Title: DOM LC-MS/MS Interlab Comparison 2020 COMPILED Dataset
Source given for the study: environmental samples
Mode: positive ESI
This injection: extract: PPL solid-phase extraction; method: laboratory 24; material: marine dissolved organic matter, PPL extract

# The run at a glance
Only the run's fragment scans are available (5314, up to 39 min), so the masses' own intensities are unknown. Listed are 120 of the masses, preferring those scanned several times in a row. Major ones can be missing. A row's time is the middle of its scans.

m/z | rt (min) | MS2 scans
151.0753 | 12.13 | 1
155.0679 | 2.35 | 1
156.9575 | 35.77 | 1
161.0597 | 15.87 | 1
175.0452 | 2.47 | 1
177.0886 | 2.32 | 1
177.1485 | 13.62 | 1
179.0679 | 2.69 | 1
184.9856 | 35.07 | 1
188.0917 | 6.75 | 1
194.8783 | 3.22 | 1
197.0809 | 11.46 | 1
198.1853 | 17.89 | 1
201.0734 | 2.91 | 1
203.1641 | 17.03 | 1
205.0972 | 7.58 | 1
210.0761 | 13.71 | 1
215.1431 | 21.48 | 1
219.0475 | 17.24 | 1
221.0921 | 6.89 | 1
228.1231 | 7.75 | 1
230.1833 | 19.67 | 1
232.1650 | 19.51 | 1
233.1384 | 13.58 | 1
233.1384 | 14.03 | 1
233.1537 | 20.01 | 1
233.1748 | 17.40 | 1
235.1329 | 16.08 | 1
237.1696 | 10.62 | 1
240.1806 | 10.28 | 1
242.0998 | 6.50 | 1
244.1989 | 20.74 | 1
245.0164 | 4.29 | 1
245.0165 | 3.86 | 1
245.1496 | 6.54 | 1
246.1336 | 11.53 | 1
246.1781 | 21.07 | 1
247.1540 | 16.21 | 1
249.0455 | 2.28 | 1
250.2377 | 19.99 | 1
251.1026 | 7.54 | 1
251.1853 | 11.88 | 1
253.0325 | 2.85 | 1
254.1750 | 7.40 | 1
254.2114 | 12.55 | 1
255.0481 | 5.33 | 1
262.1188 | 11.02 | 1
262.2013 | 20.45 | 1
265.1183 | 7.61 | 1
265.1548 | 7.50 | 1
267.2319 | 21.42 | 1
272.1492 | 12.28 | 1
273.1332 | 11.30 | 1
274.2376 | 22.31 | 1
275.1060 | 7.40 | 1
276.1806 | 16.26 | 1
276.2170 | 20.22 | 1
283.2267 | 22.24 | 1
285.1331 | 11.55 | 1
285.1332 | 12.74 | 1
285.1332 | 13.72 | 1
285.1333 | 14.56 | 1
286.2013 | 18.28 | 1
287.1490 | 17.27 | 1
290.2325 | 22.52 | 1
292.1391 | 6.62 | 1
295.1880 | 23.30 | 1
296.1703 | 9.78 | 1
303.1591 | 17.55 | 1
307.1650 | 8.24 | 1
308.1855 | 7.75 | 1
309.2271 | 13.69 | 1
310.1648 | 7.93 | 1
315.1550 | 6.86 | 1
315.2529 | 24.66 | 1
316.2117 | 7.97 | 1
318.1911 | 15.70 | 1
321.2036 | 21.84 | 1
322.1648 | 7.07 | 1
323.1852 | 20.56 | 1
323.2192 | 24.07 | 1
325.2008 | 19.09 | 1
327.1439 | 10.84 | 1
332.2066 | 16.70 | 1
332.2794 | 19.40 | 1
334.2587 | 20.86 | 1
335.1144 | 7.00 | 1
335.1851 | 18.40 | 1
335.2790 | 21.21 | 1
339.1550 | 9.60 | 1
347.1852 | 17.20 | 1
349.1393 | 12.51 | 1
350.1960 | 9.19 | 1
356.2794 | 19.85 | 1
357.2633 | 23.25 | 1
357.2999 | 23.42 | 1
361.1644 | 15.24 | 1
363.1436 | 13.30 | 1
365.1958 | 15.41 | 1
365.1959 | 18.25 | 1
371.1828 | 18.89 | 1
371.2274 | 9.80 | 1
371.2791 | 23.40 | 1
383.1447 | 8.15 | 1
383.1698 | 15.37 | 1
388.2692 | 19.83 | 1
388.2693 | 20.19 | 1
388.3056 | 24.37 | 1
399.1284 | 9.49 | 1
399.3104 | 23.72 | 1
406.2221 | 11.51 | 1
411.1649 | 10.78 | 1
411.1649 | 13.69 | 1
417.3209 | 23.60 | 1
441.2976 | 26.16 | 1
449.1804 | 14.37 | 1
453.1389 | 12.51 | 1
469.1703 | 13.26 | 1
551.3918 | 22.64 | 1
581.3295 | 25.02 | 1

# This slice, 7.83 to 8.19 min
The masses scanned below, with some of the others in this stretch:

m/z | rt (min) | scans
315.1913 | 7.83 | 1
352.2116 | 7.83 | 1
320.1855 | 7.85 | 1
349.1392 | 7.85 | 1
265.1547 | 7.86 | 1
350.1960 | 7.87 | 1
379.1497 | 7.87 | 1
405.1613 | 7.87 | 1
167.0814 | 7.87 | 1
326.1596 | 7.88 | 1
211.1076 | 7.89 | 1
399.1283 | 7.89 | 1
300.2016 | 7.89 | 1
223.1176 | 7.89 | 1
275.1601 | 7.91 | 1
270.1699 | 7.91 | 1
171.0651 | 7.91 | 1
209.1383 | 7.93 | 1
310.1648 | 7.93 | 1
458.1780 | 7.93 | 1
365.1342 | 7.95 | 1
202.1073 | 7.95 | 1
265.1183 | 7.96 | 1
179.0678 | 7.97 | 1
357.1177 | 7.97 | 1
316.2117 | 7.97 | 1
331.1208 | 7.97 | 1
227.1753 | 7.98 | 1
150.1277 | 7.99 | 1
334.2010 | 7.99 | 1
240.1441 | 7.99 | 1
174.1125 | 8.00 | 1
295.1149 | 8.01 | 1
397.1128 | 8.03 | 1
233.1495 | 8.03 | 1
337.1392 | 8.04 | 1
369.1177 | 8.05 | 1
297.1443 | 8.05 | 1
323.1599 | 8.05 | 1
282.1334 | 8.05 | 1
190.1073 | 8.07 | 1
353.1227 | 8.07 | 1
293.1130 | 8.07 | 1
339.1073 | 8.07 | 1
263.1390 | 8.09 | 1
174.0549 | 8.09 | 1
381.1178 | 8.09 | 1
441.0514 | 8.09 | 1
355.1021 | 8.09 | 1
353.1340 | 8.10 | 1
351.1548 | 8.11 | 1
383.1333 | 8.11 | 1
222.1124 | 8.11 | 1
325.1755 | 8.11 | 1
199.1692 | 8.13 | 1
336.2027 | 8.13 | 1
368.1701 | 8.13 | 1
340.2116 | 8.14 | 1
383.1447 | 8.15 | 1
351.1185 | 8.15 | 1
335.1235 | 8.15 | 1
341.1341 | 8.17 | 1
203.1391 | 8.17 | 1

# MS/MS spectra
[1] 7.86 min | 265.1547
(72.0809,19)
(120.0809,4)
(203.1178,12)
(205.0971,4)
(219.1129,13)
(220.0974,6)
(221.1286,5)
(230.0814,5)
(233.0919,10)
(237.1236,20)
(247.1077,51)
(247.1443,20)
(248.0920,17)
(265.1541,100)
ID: Ion formula C14H21N2O3+; adduct and structure open. (p = 0.99).
Peak formulas, by exact mass: m/z 72.0809 C4H10N+ (loss of C10H11NO3); m/z 120.0809 C8H10N+ (loss of C6H11NO3); m/z 203.1178 C12H15N2O+ (loss of C2H6O2); m/z 205.0971 C11H13N2O2+ (loss of C3H8O); m/z 219.1129 C12H15N2O2+ (loss of C2H6O); m/z 220.0974 C12H14NO3+ (loss of C2H7N); m/z 221.1286 C12H17N2O2+ (loss of C2H4O); m/z 237.1236 C12H17N2O3+ (loss of C2H4); m/z 247.1443 C14H19N2O2+ (loss of H2O); m/z 265.1541 precursor

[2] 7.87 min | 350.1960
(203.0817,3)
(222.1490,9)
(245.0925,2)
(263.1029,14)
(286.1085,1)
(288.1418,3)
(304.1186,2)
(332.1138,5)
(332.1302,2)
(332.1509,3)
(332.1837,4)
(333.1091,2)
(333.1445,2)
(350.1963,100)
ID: No confident formula. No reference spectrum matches.

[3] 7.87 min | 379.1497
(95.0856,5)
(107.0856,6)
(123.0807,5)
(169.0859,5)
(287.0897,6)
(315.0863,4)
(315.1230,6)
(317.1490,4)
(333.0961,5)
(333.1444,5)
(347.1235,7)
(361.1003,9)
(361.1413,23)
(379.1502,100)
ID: Ion formula probably C18H23N2O7+. A better scan would help confirm this. (p = 0.80).
Peak formulas, by exact mass: m/z 95.0856 C7H11+; m/z 107.0856 C8H11+; m/z 123.0807 C8H11O+; m/z 169.0859 C9H13O3+; m/z 315.0863 C17H15O6+; m/z 317.1490 C17H21N2O4+ (loss of CH2O3); m/z 333.1444 C17H21N2O5+ (loss of CH2O2); m/z 347.1235 C17H19N2O6+ (loss of CH4O); m/z 379.1502 precursor

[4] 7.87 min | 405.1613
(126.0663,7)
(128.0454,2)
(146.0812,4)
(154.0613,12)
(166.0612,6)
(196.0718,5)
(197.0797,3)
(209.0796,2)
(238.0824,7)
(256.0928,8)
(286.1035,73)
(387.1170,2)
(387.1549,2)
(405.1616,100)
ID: Small ions: 154.0613 C6H8N3O2+, 146.0812 C6H12NO3+, 126.0663 C5H8N3O+. Candidate ion formulas, none certain: C15H25N4O9+, score 0.30. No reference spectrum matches.

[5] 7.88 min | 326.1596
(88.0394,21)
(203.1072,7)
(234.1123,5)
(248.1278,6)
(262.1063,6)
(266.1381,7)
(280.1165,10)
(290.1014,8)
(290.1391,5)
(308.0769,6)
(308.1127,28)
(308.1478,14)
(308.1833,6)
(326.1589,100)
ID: C16H24NO6+; most likely C16H23NO6 as [M+H]+. No structure assigned.

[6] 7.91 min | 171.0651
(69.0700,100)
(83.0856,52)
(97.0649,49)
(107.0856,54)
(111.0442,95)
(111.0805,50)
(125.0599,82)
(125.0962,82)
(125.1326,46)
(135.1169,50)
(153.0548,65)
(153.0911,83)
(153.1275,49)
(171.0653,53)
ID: C8H11O4+; most likely C8H10O4 as [M+H]+. No structure assigned. (p = 0.89).
Peak formulas, by exact mass: m/z 69.0700 C5H9+ (loss of C3H2O4); m/z 83.0856 C6H11+ (loss of C2O4); m/z 97.0649 C6H9O+ (loss of C2H2O3); m/z 111.0442 C6H7O2+ (loss of C2H4O2); m/z 125.0599 C7H9O2+ (loss of CH2O2); m/z 153.0548 C8H9O3+ (loss of H2O); m/z 171.0653 precursor

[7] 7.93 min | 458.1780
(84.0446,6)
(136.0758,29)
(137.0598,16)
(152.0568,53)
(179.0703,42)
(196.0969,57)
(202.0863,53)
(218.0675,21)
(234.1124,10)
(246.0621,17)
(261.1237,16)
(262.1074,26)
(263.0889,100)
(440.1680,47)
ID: C20H24N7O6+; most likely C20H23N7O6 as [M+H]+. No structure assigned. (p = 0.90). Class: Carboxylic acids and derivatives.
Peak formulas, by exact mass: m/z 84.0446 C4H6NO+; m/z 136.0758 C8H10NO+; m/z 137.0598 C8H9O2+; m/z 152.0568 C5H6N5O+; m/z 179.0703 C10H11O3+; m/z 196.0969 C10H14NO3+; m/z 202.0863 C12H12NO2+; m/z 218.0675 C9H8N5O2+; m/z 234.1124 C13H16NO3+; m/z 246.0621 C10H8N5O3+; m/z 261.1237 C14H17N2O3+ (loss of C6H7N5O3); m/z 262.1074 C14H16NO4+ (loss of C6H8N6O2); m/z 263.0889 C10H11N6O3+ (loss of C10H13NO3); m/z 440.1680 C20H22N7O5+ (loss of H2O)

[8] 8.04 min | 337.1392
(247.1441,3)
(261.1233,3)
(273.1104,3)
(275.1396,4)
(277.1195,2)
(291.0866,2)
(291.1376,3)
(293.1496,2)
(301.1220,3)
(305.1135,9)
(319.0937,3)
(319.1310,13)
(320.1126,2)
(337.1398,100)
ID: Ion formula C16H21N2O6+; adduct and structure open. A better scan would help confirm this. (p = 0.97).
Peak formulas, by exact mass: m/z 247.1441 C14H19N2O2+ (loss of C2H2O4); m/z 261.1233 C14H17N2O3+ (loss of C2H4O3); m/z 275.1396 C15H19N2O3+ (loss of CH2O3); m/z 277.1195 C14H17N2O4+ (loss of C2H4O2); m/z 291.0866 C15H15O6+ (loss of CH6N2); m/z 293.1496 C15H21N2O4+ (loss of CO2); m/z 305.1135 C15H17N2O5+ (loss of CH4O); m/z 320.1126 C16H18NO6+ (loss of NH3); m/z 337.1398 precursor

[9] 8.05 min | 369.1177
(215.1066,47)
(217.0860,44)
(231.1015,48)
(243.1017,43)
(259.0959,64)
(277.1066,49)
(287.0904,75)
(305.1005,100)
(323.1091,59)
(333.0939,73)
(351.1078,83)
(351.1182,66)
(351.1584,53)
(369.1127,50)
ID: Ion formula C17H21O9+; adduct and structure open. (p = 0.91).
Peak formulas, by exact mass: m/z 215.1066 C14H15O2+ (loss of C3H6O7); m/z 217.0860 C13H13O3+ (loss of C4H8O6); m/z 231.1015 C14H15O3+ (loss of C3H6O6); m/z 243.1017 C15H15O3+ (loss of C2H6O6); m/z 259.0959 C15H15O4+ (loss of C2H6O5); m/z 277.1066 C15H17O5+ (loss of C2H4O4); m/z 351.1078 C17H19O8+ (loss of H2O)

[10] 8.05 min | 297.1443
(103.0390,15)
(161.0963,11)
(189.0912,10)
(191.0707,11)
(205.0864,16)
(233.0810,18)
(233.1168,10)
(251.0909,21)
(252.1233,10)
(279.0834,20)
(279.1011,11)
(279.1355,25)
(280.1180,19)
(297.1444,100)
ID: Ion formula probably C14H21N2O5+. (p = 0.72).
Peak formulas, by exact mass: m/z 103.0390 C4H7O3+ (loss of C10H14N2O2); m/z 161.0963 C11H13O+ (loss of C3H8N2O4); m/z 189.0912 C12H13O2+ (loss of C2H8N2O3); m/z 191.0707 C11H11O3+ (loss of C3H10N2O2); m/z 205.0864 C12H13O3+ (loss of C2H8N2O2); m/z 233.0810 C13H13O4+; m/z 251.0909 C13H15O5+ (loss of CH6N2); m/z 252.1233 C13H18NO4+ (loss of CH3NO); m/z 280.1180 C14H18NO5+ (loss of NH3); m/z 297.1444 precursor

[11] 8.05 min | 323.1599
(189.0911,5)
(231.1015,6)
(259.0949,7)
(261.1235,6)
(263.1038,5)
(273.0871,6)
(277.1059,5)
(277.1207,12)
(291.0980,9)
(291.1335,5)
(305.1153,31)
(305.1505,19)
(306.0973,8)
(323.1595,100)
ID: Ion formula probably C16H23N2O5+. This spectrum alone may not be enough to confirm it. (p = 0.73).
Peak formulas, by exact mass: m/z 189.0911 C12H13O2+ (loss of C4H10N2O3); m/z 231.1015 C14H15O3+ (loss of C2H8N2O2); m/z 261.1235 C14H17N2O3+ (loss of C2H6O2); m/z 263.1038 C13H15N2O4+ (loss of C3H8O); m/z 291.1335 C15H19N2O4+ (loss of CH4O); m/z 305.1505 C16H21N2O4+ (loss of H2O); m/z 323.1595 precursor

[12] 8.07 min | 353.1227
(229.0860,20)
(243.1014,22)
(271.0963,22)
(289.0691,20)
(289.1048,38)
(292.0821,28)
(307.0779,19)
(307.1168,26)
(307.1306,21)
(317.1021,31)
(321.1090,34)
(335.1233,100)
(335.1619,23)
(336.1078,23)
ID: Ion formula probably C17H21O8+.

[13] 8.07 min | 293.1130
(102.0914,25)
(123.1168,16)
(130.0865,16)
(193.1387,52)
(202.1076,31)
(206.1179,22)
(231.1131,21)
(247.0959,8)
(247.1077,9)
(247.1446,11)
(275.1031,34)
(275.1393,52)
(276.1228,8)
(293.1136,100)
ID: Ion formula probably C14H17N2O5+.

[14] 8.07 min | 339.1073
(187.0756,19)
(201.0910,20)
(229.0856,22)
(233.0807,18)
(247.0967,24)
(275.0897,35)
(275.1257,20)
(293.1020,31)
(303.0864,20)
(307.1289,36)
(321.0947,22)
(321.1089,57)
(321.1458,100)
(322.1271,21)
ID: Ion formula probably C16H19O8+. A better scan would help confirm this.

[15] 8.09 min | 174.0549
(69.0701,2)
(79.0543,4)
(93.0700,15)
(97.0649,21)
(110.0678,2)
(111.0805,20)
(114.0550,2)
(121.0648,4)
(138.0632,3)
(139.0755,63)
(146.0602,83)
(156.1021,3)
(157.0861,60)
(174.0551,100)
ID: [M+H]+ of C10H7NO2; a weak lead is 2-quinolinecarboxylic acid, O=C(O)c1ccc2ccccc2n1 or something close to it.

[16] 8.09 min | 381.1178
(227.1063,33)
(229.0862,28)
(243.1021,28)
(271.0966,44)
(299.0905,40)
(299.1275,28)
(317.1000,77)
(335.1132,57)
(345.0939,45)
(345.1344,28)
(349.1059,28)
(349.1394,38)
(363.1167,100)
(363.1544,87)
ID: Ion formula probably C18H21O9+.

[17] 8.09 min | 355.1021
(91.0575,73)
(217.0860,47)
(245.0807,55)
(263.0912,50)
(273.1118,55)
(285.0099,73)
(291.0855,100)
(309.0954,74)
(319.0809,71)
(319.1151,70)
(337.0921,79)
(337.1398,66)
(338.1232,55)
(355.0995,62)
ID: Losses from the precursor: H2O to 337.0921, 2 H2O to 319.0809, CH2O2 + H2O to 291.0855. No confident formula. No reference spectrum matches.

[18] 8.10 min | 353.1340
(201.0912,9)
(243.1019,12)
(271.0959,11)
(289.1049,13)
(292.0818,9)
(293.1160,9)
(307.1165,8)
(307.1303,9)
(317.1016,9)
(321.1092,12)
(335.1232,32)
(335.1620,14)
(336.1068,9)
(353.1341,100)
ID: Ion formula probably C16H21N2O7+. This spectrum alone may not be enough to confirm it. (p = 0.71).
Peak formulas, by exact mass: m/z 201.0912 C13H13O2+ (loss of C3H8N2O5); m/z 243.1019 C15H15O3+ (loss of CH6N2O4); m/z 292.0818 C14H14NO6+ (loss of C2H7NO); m/z 321.1092 C15H17N2O6+ (loss of CH4O); m/z 335.1232 C16H19N2O6+ (loss of H2O); m/z 353.1341 precursor

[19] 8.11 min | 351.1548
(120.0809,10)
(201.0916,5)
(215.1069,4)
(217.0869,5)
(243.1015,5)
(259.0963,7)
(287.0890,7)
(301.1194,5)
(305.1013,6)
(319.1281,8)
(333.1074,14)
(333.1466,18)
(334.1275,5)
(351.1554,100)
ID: Ion formula C17H23N2O6+; adduct and structure open. (p = 0.99).
Peak formulas, by exact mass: m/z 120.0809 C8H10N+; m/z 201.0916 C13H13O2+ (loss of C4H10N2O4); m/z 215.1069 C14H15O2+ (loss of C3H8N2O4); m/z 217.0869 C13H13O3+ (loss of C4H10N2O3); m/z 243.1015 C15H15O3+ (loss of C2H8N2O3); m/z 259.0963 C15H15O4+ (loss of C2H8N2O2); m/z 301.1194 C16H17N2O4+; m/z 305.1013 C16H17O6+ (loss of CH6N2); m/z 351.1554 precursor

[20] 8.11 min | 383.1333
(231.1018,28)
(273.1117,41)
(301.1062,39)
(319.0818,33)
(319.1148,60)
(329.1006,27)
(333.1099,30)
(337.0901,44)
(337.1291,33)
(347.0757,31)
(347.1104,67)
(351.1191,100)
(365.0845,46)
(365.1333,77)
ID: Losses from the precursor: CH2O2 to 337.1291. No confident formula. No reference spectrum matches.

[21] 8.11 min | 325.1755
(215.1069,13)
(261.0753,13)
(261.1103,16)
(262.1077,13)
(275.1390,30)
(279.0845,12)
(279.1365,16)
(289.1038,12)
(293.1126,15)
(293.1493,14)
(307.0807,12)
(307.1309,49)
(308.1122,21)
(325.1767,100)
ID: Reads as calcium adduct ion (CaC10H29N4O5+). (p = 0.58)

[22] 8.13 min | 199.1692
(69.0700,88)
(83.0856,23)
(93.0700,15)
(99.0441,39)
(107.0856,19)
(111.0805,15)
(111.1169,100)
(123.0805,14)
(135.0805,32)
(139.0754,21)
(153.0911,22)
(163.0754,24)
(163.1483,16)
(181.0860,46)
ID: Losses from the precursor: 2 H2O to 163.1483. Small ions: 111.1169 C8H15+, 111.0805 C7H11O+, 99.0441 C5H7O2+, 83.0856 C6H11+, 69.0700 C5H9+. No confident formula. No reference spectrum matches.

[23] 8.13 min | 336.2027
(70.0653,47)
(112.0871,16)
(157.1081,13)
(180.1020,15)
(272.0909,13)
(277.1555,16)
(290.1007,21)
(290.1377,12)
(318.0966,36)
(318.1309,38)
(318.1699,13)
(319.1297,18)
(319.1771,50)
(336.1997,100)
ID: C16H26N5O3+; most likely C16H25N5O3 as [M+H]+. No structure assigned. (p = 0.96). Class: Carboxylic acids and derivatives.
Peak formulas, by exact mass: m/z 70.0653 C4H8N+; m/z 112.0871 C5H10N3+; m/z 157.1081 C6H13N4O+ (loss of C10H13NO2); m/z 180.1020 C10H14NO2+ (loss of C6H12N4O); m/z 277.1555 C15H21N2O3+ (loss of CH5N3); m/z 290.1377 C14H18N4O3+•; m/z 319.1771 C16H23N4O3+ (loss of NH3); m/z 336.1997 precursor

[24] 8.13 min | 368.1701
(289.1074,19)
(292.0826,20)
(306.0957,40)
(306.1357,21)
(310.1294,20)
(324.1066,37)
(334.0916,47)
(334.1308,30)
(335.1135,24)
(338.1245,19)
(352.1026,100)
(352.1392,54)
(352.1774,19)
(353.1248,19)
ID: No confident formula. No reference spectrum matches.

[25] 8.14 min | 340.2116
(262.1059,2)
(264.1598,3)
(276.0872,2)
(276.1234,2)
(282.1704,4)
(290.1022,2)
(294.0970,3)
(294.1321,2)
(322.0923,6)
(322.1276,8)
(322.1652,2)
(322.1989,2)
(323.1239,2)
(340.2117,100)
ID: Ion formula probably C18H30NO5+.

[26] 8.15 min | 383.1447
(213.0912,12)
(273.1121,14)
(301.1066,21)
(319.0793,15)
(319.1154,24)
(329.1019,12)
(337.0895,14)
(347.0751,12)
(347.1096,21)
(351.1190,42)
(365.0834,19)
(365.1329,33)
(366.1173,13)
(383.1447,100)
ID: Ion formula probably C17H23N2O8+. (p = 0.66).
Peak formulas, by exact mass: m/z 213.0912 C14H13O2+ (loss of C3H10N2O6); m/z 273.1121 C16H17O4+ (loss of CH6N2O4); m/z 351.1190 C16H19N2O7+ (loss of CH4O); m/z 383.1447 precursor

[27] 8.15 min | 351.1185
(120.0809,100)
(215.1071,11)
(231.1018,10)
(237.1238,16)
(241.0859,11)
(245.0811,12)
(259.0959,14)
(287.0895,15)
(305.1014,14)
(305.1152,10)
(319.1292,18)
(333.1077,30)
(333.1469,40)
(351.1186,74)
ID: Losses from the precursor: H2O to 333.1077. Small ions: 120.0809 C8H10N+. No confident formula. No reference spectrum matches.

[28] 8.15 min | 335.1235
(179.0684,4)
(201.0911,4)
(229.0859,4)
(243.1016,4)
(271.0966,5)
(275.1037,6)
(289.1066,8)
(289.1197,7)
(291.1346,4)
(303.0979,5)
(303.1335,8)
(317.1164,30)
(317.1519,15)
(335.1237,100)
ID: Reads as calcium adduct ion (CaC10H23N4O6+). (p = 0.65)

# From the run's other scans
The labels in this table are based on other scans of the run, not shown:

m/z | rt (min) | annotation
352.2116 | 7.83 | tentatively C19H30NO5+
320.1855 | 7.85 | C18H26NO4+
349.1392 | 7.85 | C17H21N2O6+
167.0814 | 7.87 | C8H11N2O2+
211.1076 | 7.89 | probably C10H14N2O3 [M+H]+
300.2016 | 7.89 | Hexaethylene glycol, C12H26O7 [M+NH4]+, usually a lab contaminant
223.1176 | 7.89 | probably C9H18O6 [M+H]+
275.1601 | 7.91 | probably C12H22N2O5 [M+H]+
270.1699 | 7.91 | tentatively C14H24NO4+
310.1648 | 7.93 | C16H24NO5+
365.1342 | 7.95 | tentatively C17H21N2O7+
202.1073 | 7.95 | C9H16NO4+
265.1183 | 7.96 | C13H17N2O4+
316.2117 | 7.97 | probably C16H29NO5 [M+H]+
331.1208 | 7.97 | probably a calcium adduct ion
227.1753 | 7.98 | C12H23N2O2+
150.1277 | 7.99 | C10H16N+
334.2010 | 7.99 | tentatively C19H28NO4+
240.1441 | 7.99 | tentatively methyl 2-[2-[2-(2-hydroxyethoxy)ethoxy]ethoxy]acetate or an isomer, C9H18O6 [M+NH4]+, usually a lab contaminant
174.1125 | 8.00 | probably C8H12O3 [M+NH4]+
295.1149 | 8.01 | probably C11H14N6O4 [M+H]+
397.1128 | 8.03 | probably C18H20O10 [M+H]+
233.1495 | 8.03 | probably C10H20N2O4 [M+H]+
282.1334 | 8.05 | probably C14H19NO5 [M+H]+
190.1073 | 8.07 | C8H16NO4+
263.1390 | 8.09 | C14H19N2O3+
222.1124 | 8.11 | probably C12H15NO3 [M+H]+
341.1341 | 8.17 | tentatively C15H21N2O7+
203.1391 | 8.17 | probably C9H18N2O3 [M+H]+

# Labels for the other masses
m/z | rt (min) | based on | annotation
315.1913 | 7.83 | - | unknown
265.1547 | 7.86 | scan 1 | C14H21N2O3+
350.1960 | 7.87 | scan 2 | unknown
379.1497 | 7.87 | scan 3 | tentatively C18H23N2O7+
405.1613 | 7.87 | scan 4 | unknown
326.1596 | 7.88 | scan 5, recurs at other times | probably C16H23NO6 [M+H]+ (perhaps background, or a peak's tail)
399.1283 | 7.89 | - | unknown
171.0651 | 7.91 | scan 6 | probably C8H10O4 [M+H]+
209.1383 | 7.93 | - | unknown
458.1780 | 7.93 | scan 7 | probably C20H23N7O6 [M+H]+
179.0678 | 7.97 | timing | probably [M+Na]+ of the molecule that gives 174.1125 (C8H12O3)
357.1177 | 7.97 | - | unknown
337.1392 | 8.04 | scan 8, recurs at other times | probably C16H21N2O6+ (perhaps background, or a peak's tail)
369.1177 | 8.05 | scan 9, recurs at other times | C17H21O9+ (perhaps background, or a peak's tail)
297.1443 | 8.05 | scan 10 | tentatively C14H21N2O5+
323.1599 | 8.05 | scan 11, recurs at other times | tentatively C16H23N2O5+ (perhaps background, or a peak's tail)
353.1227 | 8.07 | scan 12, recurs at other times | tentatively C17H21O8+ (perhaps background, or a peak's tail)
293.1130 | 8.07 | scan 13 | tentatively C14H17N2O5+
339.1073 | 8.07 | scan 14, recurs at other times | tentatively C16H19O8+ (perhaps background, or a peak's tail)
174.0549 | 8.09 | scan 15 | tentatively 2-quinolinecarboxylic acid or an isomer, C10H7NO2 [M+H]+
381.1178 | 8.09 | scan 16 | tentatively C18H21O9+
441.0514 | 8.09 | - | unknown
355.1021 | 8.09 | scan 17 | unknown
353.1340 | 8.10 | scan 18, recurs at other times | tentatively C16H21N2O7+ (perhaps background, or a peak's tail)
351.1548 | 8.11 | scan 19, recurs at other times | C17H23N2O6+ (perhaps background, or a peak's tail)
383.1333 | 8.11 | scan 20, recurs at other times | unknown (perhaps background, or a peak's tail)
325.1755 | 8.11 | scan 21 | probably a calcium adduct ion
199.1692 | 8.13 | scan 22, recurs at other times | unknown (perhaps background, or a peak's tail)
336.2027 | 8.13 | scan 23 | probably C16H25N5O3 [M+H]+
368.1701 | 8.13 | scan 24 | unknown
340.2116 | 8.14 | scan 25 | tentatively C18H30NO5+
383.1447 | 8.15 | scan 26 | tentatively C17H23N2O8+
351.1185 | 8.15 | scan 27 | unknown
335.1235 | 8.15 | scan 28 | probably a calcium adduct ion

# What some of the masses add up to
- At 8.00 min, 2 masses probably come from one molecule, C8H12O3: 174.1125 [M+NH4]+ and 179.0678 [M+Na]+.